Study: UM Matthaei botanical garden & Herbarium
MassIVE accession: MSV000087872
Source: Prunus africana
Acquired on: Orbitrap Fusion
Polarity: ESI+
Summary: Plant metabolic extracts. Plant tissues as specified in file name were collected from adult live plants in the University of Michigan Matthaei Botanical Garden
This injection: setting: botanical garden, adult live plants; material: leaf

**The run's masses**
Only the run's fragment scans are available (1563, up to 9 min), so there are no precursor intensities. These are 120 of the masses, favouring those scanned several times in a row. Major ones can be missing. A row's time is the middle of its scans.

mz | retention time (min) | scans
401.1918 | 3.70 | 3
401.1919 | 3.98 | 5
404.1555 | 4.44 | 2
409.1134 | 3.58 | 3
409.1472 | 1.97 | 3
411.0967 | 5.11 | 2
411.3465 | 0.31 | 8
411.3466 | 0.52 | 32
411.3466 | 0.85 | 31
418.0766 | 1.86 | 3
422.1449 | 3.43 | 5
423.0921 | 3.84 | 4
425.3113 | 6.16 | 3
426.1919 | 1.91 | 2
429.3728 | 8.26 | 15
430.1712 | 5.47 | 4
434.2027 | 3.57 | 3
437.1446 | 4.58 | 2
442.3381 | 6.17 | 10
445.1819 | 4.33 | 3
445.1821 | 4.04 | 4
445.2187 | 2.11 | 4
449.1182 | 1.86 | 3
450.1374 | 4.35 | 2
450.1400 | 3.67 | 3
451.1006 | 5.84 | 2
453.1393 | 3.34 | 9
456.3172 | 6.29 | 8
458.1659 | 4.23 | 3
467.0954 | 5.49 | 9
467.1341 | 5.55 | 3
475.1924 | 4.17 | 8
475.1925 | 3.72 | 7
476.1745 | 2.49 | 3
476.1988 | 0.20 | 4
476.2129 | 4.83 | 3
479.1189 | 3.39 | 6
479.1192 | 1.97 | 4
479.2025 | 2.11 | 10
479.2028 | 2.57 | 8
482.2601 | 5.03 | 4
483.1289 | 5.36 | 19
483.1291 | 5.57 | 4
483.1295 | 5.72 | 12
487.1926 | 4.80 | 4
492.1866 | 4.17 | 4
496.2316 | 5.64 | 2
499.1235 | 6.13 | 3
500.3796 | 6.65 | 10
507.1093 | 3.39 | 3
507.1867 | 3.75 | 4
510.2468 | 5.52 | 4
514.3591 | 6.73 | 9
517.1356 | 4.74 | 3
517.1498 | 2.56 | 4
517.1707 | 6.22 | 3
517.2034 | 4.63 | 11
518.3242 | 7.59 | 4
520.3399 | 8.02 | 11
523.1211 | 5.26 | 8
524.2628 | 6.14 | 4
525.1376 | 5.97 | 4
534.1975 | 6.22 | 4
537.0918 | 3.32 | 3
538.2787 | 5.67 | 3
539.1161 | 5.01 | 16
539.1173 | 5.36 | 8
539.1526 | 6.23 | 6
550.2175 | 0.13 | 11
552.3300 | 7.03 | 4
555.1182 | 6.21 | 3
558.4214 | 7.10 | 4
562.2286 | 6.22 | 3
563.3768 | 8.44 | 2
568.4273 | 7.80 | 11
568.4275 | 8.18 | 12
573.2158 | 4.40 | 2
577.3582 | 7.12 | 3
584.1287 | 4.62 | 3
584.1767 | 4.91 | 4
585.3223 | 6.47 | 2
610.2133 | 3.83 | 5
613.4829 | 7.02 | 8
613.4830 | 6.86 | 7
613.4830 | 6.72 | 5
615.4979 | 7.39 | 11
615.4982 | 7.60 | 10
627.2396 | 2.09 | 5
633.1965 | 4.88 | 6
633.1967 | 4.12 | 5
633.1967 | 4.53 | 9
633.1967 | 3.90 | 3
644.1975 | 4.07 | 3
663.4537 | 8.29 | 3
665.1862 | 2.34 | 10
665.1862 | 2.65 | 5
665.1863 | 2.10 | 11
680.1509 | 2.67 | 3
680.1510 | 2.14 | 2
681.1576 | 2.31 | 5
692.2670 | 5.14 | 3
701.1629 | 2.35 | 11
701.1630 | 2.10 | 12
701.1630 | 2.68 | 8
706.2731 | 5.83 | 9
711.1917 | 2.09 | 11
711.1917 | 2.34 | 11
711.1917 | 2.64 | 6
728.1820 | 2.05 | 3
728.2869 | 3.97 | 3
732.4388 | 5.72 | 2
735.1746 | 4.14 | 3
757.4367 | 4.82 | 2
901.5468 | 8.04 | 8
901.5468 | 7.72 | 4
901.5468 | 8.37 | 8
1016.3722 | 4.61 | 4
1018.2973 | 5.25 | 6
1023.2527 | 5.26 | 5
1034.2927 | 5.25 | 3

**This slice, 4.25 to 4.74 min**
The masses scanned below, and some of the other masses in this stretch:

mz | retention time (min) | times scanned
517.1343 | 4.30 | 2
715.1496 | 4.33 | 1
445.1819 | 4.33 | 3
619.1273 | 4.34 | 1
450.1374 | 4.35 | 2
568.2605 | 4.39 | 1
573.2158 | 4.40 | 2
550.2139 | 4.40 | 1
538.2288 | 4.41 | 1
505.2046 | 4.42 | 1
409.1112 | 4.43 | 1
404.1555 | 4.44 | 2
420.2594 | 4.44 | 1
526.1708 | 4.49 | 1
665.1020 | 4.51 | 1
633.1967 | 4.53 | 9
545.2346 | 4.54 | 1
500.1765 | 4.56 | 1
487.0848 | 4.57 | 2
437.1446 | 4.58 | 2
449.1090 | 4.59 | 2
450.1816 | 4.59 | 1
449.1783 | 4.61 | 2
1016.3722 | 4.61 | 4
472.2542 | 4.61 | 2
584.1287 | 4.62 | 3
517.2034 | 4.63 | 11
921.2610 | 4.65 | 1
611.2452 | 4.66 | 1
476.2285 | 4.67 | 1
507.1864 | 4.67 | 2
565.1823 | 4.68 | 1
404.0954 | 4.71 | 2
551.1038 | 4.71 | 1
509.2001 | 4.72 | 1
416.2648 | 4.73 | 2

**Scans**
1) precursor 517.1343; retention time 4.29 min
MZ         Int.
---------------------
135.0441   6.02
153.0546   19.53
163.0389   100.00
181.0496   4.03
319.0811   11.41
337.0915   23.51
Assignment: Fragments: 337.0915 C16H17O8+, 319.0811 C16H15O7+, 163.0389 C9H7O3+, 153.0546 C8H9O3+. Ion C25H25O12+, likely [M+H]+ of C25H24O12; structure open.
Candidates, with the chance of each: 0.22 Isochlorogenic acid A, O=C(C=Cc1ccc(O)c(O)c1)OC1CC(O)(C(=O)O)CC(OC(=O)C=Cc2ccc(O)c(O)c2)C1O as [M+H]+; 0.10 COc1cc(C(=O)OC2CC(O)(C(=O)O)CC(O)C2OC(=O)C=Cc2ccc(O)c(O)c2)cc(OC)c1O as [M+H-H2O]+; 0.08 COc1cc(C(=O)OC2C(O)CC(O)(C(=O)O)CC2OC(=O)C=Cc2ccc(O)c(O)c2)cc(OC)c1O as [M+H-H2O]+; 0.03 COc1cc(C(=O)OC2C=C(C(=O)O)CC(OC(=O)C=Cc3ccc(O)c(O)c3)C2O)cc(OC)c1O as [M+H]+ (in silico); 0.57 none of these

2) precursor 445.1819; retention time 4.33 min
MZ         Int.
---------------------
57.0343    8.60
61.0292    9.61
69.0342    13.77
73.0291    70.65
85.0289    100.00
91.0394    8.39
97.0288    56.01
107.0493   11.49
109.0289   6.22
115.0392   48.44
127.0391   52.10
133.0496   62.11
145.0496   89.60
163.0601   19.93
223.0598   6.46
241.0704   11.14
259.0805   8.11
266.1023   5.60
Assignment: [M+NH4]+ of C19H25NO10; a weak lead is Vicianin, N#CC(OC1OC(COC2OCC(O)C(O)C2O)C(O)C(O)C1O)c1ccccc1 or something close to it.
Candidates for C19H25NO10 [M+NH4]+, with the chance of each: 0.38 Vicianin, N#CC(OC1OC(COC2OCC(O)C(O)C2O)C(O)C(O)C1O)c1ccccc1; 0.04 N#CCc1ccc(OC2OC(COC3OCC(O)C(O)C3O)C(O)C(O)C2O)cc1 (in silico); 0.58 none of these

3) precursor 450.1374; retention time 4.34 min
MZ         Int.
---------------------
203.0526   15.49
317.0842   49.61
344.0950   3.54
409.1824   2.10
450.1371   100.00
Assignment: Appears at about the same time as scan 2, and the two masses fit one molecule, C19H25NO10, as [M+NH4]+ there and [M+Na]+ here. The ion is then C19H25NNaO10+.

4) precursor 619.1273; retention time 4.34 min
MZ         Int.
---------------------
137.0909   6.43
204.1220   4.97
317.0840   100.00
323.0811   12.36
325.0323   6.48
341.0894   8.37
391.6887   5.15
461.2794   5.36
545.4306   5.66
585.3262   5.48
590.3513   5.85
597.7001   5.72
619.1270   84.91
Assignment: Assigned product ions: 325.0323 C15H10NaO7+, 317.0840 C11H18NaO9+. Ion C26H28NaO16+, likely [M+Na]+ of C26H28O16; structure open.

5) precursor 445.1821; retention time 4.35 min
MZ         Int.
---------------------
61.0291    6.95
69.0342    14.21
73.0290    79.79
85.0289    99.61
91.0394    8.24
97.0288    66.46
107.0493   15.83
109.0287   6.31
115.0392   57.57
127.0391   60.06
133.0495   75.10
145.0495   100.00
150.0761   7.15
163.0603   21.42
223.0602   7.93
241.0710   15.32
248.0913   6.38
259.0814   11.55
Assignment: Assigned ions: 145.0495 C6H9O4+, 85.0289 C4H5O2+. [M+NH4]+ of C19H25NO10; a weak lead is Vicianin, N#CC(OC1OC(COC2OCC(O)C(O)C2O)C(O)C(O)C1O)c1ccccc1 or something close to it.
Candidates for C19H25NO10 [M+NH4]+, with the chance of each: 0.38 Vicianin, N#CC(OC1OC(COC2OCC(O)C(O)C2O)C(O)C(O)C1O)c1ccccc1; 0.04 N#CCc1ccc(OC2OC(COC3OCC(O)C(O)C3O)C(O)C(O)C2O)cc1 (in silico); 0.58 none of these

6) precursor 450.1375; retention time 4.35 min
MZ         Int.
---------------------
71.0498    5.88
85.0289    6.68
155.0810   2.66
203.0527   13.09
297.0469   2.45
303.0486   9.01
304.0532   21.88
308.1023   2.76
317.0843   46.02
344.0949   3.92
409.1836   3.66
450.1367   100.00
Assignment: Appears at about the same time as scan 2, and together they fit one molecule, C19H25NO10, as [M+NH4]+ there and [M+Na]+ here. So this ion is probably C19H25NNaO10+.
Candidates for C19H25NO10 [M+Na]+, with the chance of each: 0.26 Vicianin, N#CC(OC1OC(COC2OCC(O)C(O)C2O)C(O)C(O)C1O)c1ccccc1; 0.74 none of these

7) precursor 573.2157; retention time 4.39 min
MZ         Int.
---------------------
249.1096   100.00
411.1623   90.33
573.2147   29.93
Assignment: Assigned ions: 411.1623 C18H28NaO9+, 249.1096 C12H18NaO4+. Ion formula C24H38NaO14+; adduct and structure open.

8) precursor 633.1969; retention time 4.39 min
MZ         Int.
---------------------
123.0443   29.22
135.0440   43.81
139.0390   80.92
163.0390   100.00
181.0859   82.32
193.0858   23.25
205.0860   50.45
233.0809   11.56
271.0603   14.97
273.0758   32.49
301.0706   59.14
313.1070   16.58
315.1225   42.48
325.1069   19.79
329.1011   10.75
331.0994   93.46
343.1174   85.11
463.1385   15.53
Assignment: Ion C34H33O12+, likely [M+H]+ of C34H32O12; structure open.

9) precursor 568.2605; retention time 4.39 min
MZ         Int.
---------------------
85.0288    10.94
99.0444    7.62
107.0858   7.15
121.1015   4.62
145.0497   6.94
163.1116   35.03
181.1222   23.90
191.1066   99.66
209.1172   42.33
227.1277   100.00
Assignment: Fragment formulas: 227.1277 C12H19O4+, 209.1172 C12H17O3+, 191.1066 C12H15O2+, 181.1222 C11H17O2+, 163.1116 C11H15O+, 85.0288 C4H5O2+. Ion C24H42NO14+, likely [M+NH4]+ of C24H38O14; structure open.

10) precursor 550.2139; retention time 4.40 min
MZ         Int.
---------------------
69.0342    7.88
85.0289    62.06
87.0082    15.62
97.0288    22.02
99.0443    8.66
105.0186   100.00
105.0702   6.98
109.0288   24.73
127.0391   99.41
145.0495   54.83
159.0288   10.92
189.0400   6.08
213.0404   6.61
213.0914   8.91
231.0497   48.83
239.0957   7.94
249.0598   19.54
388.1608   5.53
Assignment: Assigned product ions: 145.0495 C6H9O4+, 127.0391 C6H7O3+, 105.0186 C3H5O4+, 85.0289 C4H5O2+. Ion C23H36NO14+, likely [M+NH4]+ of C23H32O14; structure open. Likely class: Organooxygen compounds.

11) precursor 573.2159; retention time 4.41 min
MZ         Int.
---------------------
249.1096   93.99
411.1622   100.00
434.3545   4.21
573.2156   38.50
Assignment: Appears at about the same time as scan 9, and the two masses fit one molecule, C24H38O14, as [M+NH4]+ there and [M+Na]+ here. The ion is then C24H38NaO14+.
Candidates for C24H38O14 [M+Na]+, with the chance of each: 0.11 CC=CC(CC1C(=O)CCC1CC(=O)O)OC1OC(CO)C(OC2OC(CO)C(O)C(O)C2O)C(O)C1O; 0.89 none of these

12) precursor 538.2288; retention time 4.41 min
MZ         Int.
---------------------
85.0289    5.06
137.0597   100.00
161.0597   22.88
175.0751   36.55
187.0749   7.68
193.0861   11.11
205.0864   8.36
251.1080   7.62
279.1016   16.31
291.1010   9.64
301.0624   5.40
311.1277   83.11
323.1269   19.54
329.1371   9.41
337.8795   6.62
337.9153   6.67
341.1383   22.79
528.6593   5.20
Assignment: Assigned product ions: 341.1383 C20H21O5+, 311.1277 C19H19O4+, 279.1016 C18H15O3+, 175.0751 C11H11O2+, 161.0597 C10H9O2+, 137.0597 C8H9O2+. [M+NH4]+ of C26H32O11; a weak lead is COc1cc(C2Oc3c(OC)cc(C=CCO)cc3C2COC2OC(CO)C(O)C(O)C2O)ccc1O or something close to it. Likely class: 2-arylbenzofuran flavonoids.

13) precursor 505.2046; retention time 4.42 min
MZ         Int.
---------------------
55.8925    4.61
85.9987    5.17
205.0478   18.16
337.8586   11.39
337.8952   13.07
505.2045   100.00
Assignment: Ion formula probably C24H34NaO10+.

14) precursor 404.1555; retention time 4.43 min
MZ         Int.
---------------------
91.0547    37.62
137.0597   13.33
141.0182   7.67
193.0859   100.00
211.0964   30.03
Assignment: Fragment formulas: 211.0964 C11H15O4+, 193.0859 C11H13O3+, 91.0547 C7H7+. Ion C17H26NO10+, likely [M+NH4]+ of C17H22O10; structure open. Likely class: Organooxygen compounds.
Candidates for C17H22O10 [M+NH4]+, with the chance of each: 0.07 O=C(Cc1ccccc1)OCC(CO)OC1OC(C(=O)O)C(O)C(O)C1O (in silico); 0.04 O=C(Cc1ccccc1)OCC(O)COC1OC(C(=O)O)C(O)C(O)C1O (in silico); 0.89 none of these

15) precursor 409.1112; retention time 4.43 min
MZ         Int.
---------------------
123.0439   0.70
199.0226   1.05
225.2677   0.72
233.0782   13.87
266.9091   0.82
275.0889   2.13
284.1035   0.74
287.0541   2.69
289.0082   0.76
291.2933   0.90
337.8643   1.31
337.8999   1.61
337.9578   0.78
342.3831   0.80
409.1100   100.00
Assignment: Comes out with scan 14, and together they fit one molecule, C17H22O10, as [M+NH4]+ there and [M+Na]+ here. The ion is then C17H22NaO10+.

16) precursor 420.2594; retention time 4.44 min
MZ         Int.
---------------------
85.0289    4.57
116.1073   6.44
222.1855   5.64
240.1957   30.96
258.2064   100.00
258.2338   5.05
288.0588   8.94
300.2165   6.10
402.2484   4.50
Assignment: Assigned ions: 258.2064 C14H28NO3+, 240.1957 C14H26NO2+, 222.1855 C14H24NO+, 116.1073 C6H14NO+. Ion C20H38NO8+, likely [M+H]+ of C20H37NO8; structure open. Likely class: Fatty Acyls.

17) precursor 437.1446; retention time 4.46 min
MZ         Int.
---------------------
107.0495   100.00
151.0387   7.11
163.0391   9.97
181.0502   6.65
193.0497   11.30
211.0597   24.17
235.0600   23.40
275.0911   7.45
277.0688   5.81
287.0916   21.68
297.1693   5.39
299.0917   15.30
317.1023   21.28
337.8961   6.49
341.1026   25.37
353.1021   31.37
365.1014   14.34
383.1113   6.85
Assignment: Fragment formulas: 353.1021 C20H17O6+, 341.1026 C19H17O6+, 107.0495 C7H7O+. Likely Nothofagin, O=C(CCc1ccc(O)cc1)c1c(O)cc(O)c(C2OC(CO)C(O)C(O)C2O)c1O or a close isomer (C21H24O10, [M+H]+). Likely class: Linear 1,3-diarylpropanoids.
Candidates for C21H24O10 [M+H]+, with the chance of each: 0.46 Nothofagin, O=C(CCc1ccc(O)cc1)c1c(O)cc(O)c(C2OC(CO)C(O)C(O)C2O)c1O; 0.03 Phloridzin, O=C(CCc1ccc(O)cc1)c1c(O)cc(O)cc1OC1OC(CO)C(O)C(O)C1O; 0.51 none of these

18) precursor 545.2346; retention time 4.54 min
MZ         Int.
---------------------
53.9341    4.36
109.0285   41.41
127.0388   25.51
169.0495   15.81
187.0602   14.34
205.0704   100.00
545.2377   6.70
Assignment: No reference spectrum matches. No formula scored well. Low-mass fragments fit 127.0388 C6H7O3+, 109.0285 C6H5O2+.

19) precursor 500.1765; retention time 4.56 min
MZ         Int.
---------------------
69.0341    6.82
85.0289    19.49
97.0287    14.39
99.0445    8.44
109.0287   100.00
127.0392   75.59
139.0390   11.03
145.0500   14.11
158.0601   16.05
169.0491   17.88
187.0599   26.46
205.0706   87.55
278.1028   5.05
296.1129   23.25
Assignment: Assigned product ions: 205.0706 C8H13O6+, 127.0392 C6H7O3+, 109.0287 C6H5O2+. Ion C22H30NO12+, likely [M+H]+ of C22H29NO12; structure open. Likely class: Organooxygen compounds.

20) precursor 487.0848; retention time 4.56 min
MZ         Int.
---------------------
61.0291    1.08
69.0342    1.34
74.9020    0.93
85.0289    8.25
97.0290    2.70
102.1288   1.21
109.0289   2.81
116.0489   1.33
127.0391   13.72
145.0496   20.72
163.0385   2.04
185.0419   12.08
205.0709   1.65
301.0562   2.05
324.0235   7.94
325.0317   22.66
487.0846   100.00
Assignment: Fragments: 325.0317 C15H10NaO7+, 185.0419 C6H10NaO5+, 145.0496 C6H9O4+, 127.0391 C6H7O3+, 109.0289 C6H5O2+, 85.0289 C4H5O2+. [M+Na]+ of C21H20O12; a weak lead is Hyperoside, O=c1c(OC2OC(CO)C(O)C(O)C2O)c(-c2ccc(O)c(O)c2)oc2cc(O)cc(O)c12 or something close to it.
Candidates for C21H20O12 [M+Na]+, with the chance of each: 0.13 Hyperoside, O=c1c(OC2OC(CO)C(O)C(O)C2O)c(-c2ccc(O)c(O)c2)oc2cc(O)cc(O)c12; 0.03 Isoquercitroside, O=c1c(OC2OC(C(O)CO)C(O)C2O)c(-c2ccc(O)c(O)c2)oc2cc(O)cc(O)c12; 0.03 2'-(beta-Glucopyranosyloxy)-3,5,6',7-tetrahydroxyflavone, O=c1c(O)c(-c2c(O)cccc2OC2OC(CO)C(O)C(O)C2O)oc2cc(O)cc(O)c12; 0.81 none of these

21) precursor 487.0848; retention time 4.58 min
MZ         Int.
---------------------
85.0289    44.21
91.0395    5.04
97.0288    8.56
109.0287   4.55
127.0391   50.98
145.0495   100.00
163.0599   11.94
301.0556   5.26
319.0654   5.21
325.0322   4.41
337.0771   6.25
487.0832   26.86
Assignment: Fragments: 145.0495 C6H9O4+, 127.0391 C6H7O3+. [M+Na]+ of C21H20O12; a weak lead is Hyperoside, O=c1c(OC2OC(CO)C(O)C(O)C2O)c(-c2ccc(O)c(O)c2)oc2cc(O)cc(O)c12 or something close to it.
Candidates for C21H20O12 [M+Na]+, with the chance of each: 0.13 Hyperoside, O=c1c(OC2OC(CO)C(O)C(O)C2O)c(-c2ccc(O)c(O)c2)oc2cc(O)cc(O)c12; 0.03 Isoquercitroside, O=c1c(OC2OC(C(O)CO)C(O)C2O)c(-c2ccc(O)c(O)c2)oc2cc(O)cc(O)c12; 0.03 2'-(beta-Glucopyranosyloxy)-3,5,6',7-tetrahydroxyflavone, O=c1c(O)c(-c2c(O)cccc2OC2OC(CO)C(O)C(O)C2O)oc2cc(O)cc(O)c12; 0.81 none of these

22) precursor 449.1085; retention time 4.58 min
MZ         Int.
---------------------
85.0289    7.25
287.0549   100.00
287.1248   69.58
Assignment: Assigned ions: 287.0549 C15H11O6+, 85.0289 C4H5O2+. Ion formula C21H21O11+; adduct and structure open. Likely class: Flavonoids.

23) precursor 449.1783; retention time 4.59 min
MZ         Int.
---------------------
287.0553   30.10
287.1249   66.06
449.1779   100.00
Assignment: Ion C21H30NaO9+, likely [M+Na]+ of C21H30O9; structure open.

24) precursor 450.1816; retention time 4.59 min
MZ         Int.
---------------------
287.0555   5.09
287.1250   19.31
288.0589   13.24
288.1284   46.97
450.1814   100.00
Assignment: Ion formula probably C21H30NaO9+. What was isolated is the M+1 isotope of that ion.

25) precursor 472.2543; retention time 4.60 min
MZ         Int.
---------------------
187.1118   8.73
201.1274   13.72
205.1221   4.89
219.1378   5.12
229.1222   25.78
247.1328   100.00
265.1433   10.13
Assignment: Fragments: 265.1433 C15H21O4+, 247.1328 C15H19O3+, 229.1222 C15H17O2+, 201.1274 C14H17O+. Ion C23H38NO9+, likely [M+NH4]+ of C23H34O9; structure open. Likely class: Prenol lipids.

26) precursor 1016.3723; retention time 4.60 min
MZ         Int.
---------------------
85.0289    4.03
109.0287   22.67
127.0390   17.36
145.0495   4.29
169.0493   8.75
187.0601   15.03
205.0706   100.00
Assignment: Ion C44H62N3O24+, likely [2M+NH4]+ of C22H29NO12; structure open. Likely class: Organooxygen compounds. This ion alone may not settle the call.

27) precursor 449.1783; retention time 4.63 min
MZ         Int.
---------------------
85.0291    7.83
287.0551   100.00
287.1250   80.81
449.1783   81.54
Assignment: Fragment formulas: 287.1250 C15H20NaO4+, 85.0291 C4H5O2+. Ion C21H30NaO9+, likely [M+Na]+ of C21H30O9; structure open.

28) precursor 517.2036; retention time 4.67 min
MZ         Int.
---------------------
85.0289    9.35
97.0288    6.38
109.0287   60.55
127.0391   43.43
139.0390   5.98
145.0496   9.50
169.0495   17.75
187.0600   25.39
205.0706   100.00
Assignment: Comes out with scan 19, and the two masses fit one molecule, C22H29NO12, as [M+H]+ there and [M+NH4]+ here. So this ion is probably C22H33N2O12+.
Candidates for C22H29NO12 [M+NH4]+, with the chance of each: 0.12 CC(=O)OC1C(OCC2OC(OC(C#N)c3ccccc3)C(O)C(O)C2O)OC(CO)C(O)C1O (in silico); 0.04 CC(=O)OC1C(OC2C(OC(C#N)c3ccccc3)OC(CO)C(O)C2O)OC(CO)C(O)C1O (in silico); 0.84 none of these

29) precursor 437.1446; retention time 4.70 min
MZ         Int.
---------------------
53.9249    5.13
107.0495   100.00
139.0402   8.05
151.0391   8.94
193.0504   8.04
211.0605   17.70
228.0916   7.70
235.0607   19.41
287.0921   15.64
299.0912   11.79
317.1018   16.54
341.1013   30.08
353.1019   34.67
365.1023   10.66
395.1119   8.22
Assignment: Assigned ions: 353.1019 C20H17O6+, 107.0495 C7H7O+. Likely Nothofagin, O=C(CCc1ccc(O)cc1)c1c(O)cc(O)c(C2OC(CO)C(O)C(O)C2O)c1O or a close isomer (C21H24O10, [M+H]+). Likely class: Linear 1,3-diarylpropanoids.
Candidates for C21H24O10 [M+H]+, with the chance of each: 0.46 Nothofagin, O=C(CCc1ccc(O)cc1)c1c(O)cc(O)c(C2OC(CO)C(O)C(O)C2O)c1O; 0.03 Phloridzin, O=C(CCc1ccc(O)cc1)c1c(O)cc(O)cc1OC1OC(CO)C(O)C(O)C1O; 0.51 none of these

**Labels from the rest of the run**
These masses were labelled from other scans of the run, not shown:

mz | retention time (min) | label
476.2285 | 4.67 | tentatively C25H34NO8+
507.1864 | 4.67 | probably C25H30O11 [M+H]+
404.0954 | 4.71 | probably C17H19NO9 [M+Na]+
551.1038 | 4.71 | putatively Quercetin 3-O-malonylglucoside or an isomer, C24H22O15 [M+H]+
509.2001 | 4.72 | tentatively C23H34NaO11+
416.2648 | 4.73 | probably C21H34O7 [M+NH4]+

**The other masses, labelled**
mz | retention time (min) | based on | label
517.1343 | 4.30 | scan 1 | probably C25H24O12 [M+H]+
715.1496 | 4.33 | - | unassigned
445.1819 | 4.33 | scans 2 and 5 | tentatively Vicianin or an isomer, C19H25NO10 [M+NH4]+
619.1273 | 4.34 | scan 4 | probably C26H28O16 [M+Na]+
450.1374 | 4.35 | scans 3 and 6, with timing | probably [M+Na]+ of the molecule that gives 445.1819 (tentatively Vicianin or an isomer)
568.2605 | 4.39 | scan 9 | probably C24H38O14 [M+NH4]+
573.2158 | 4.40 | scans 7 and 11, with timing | probably [M+Na]+ of the molecule that gives 568.2605 (C24H38O14)
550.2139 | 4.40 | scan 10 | probably C23H32O14 [M+NH4]+
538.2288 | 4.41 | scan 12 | tentatively COc1cc(C2Oc3c(OC)cc(C=CCO)cc3C2COC2OC(CO)C(O)C(O)C2O)ccc1O or an isomer, C26H32O11 [M+NH4]+
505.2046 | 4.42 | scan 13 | tentatively C24H34NaO10+
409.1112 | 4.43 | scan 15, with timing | probably [M+Na]+ of the molecule that gives 404.1555 (C17H22O10)
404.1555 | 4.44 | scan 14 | probably C17H22O10 [M+NH4]+
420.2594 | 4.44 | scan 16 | probably C20H37NO8 [M+H]+
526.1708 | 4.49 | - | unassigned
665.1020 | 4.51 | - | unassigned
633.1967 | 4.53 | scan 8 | probably C34H32O12 [M+H]+
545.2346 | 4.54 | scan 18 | unassigned
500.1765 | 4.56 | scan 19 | probably C22H29NO12 [M+H]+
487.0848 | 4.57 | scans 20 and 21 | tentatively Hyperoside or an isomer, C21H20O12 [M+Na]+
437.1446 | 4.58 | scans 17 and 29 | likely Nothofagin or an isomer, C21H24O10 [M+H]+
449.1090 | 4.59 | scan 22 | C21H21O11+
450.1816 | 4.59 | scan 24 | perhaps an isotope peak of C21H30NaO9+
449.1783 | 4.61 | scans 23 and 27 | probably C21H30O9 [M+Na]+
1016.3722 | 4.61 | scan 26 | probably C22H29NO12 [2M+NH4]+
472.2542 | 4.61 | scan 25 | probably C23H34O9 [M+NH4]+
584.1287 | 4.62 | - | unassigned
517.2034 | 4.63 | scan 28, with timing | probably [M+NH4]+ of the molecule that gives 500.1765 (C22H29NO12)
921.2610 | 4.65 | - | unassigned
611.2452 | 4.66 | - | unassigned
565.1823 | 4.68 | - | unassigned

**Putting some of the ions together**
- At 4.33 min, 2 masses probably come from one molecule, tentatively Vicianin or an isomer (C19H25NO10): 445.1819 [M+NH4]+ and 450.1374 [M+Na]+.
- At 4.39 min, 2 masses probably come from one molecule, C24H38O14: 568.2605 [M+NH4]+ and 573.2158 [M+Na]+.
- At 4.44 min, 2 masses probably come from one molecule, C17H22O10: 404.1555 [M+NH4]+ and 409.1112 [M+Na]+.
- At 4.56 min, 2 masses probably come from one molecule, C22H29NO12: 500.1765 [M+H]+ and 517.2034 [M+NH4]+.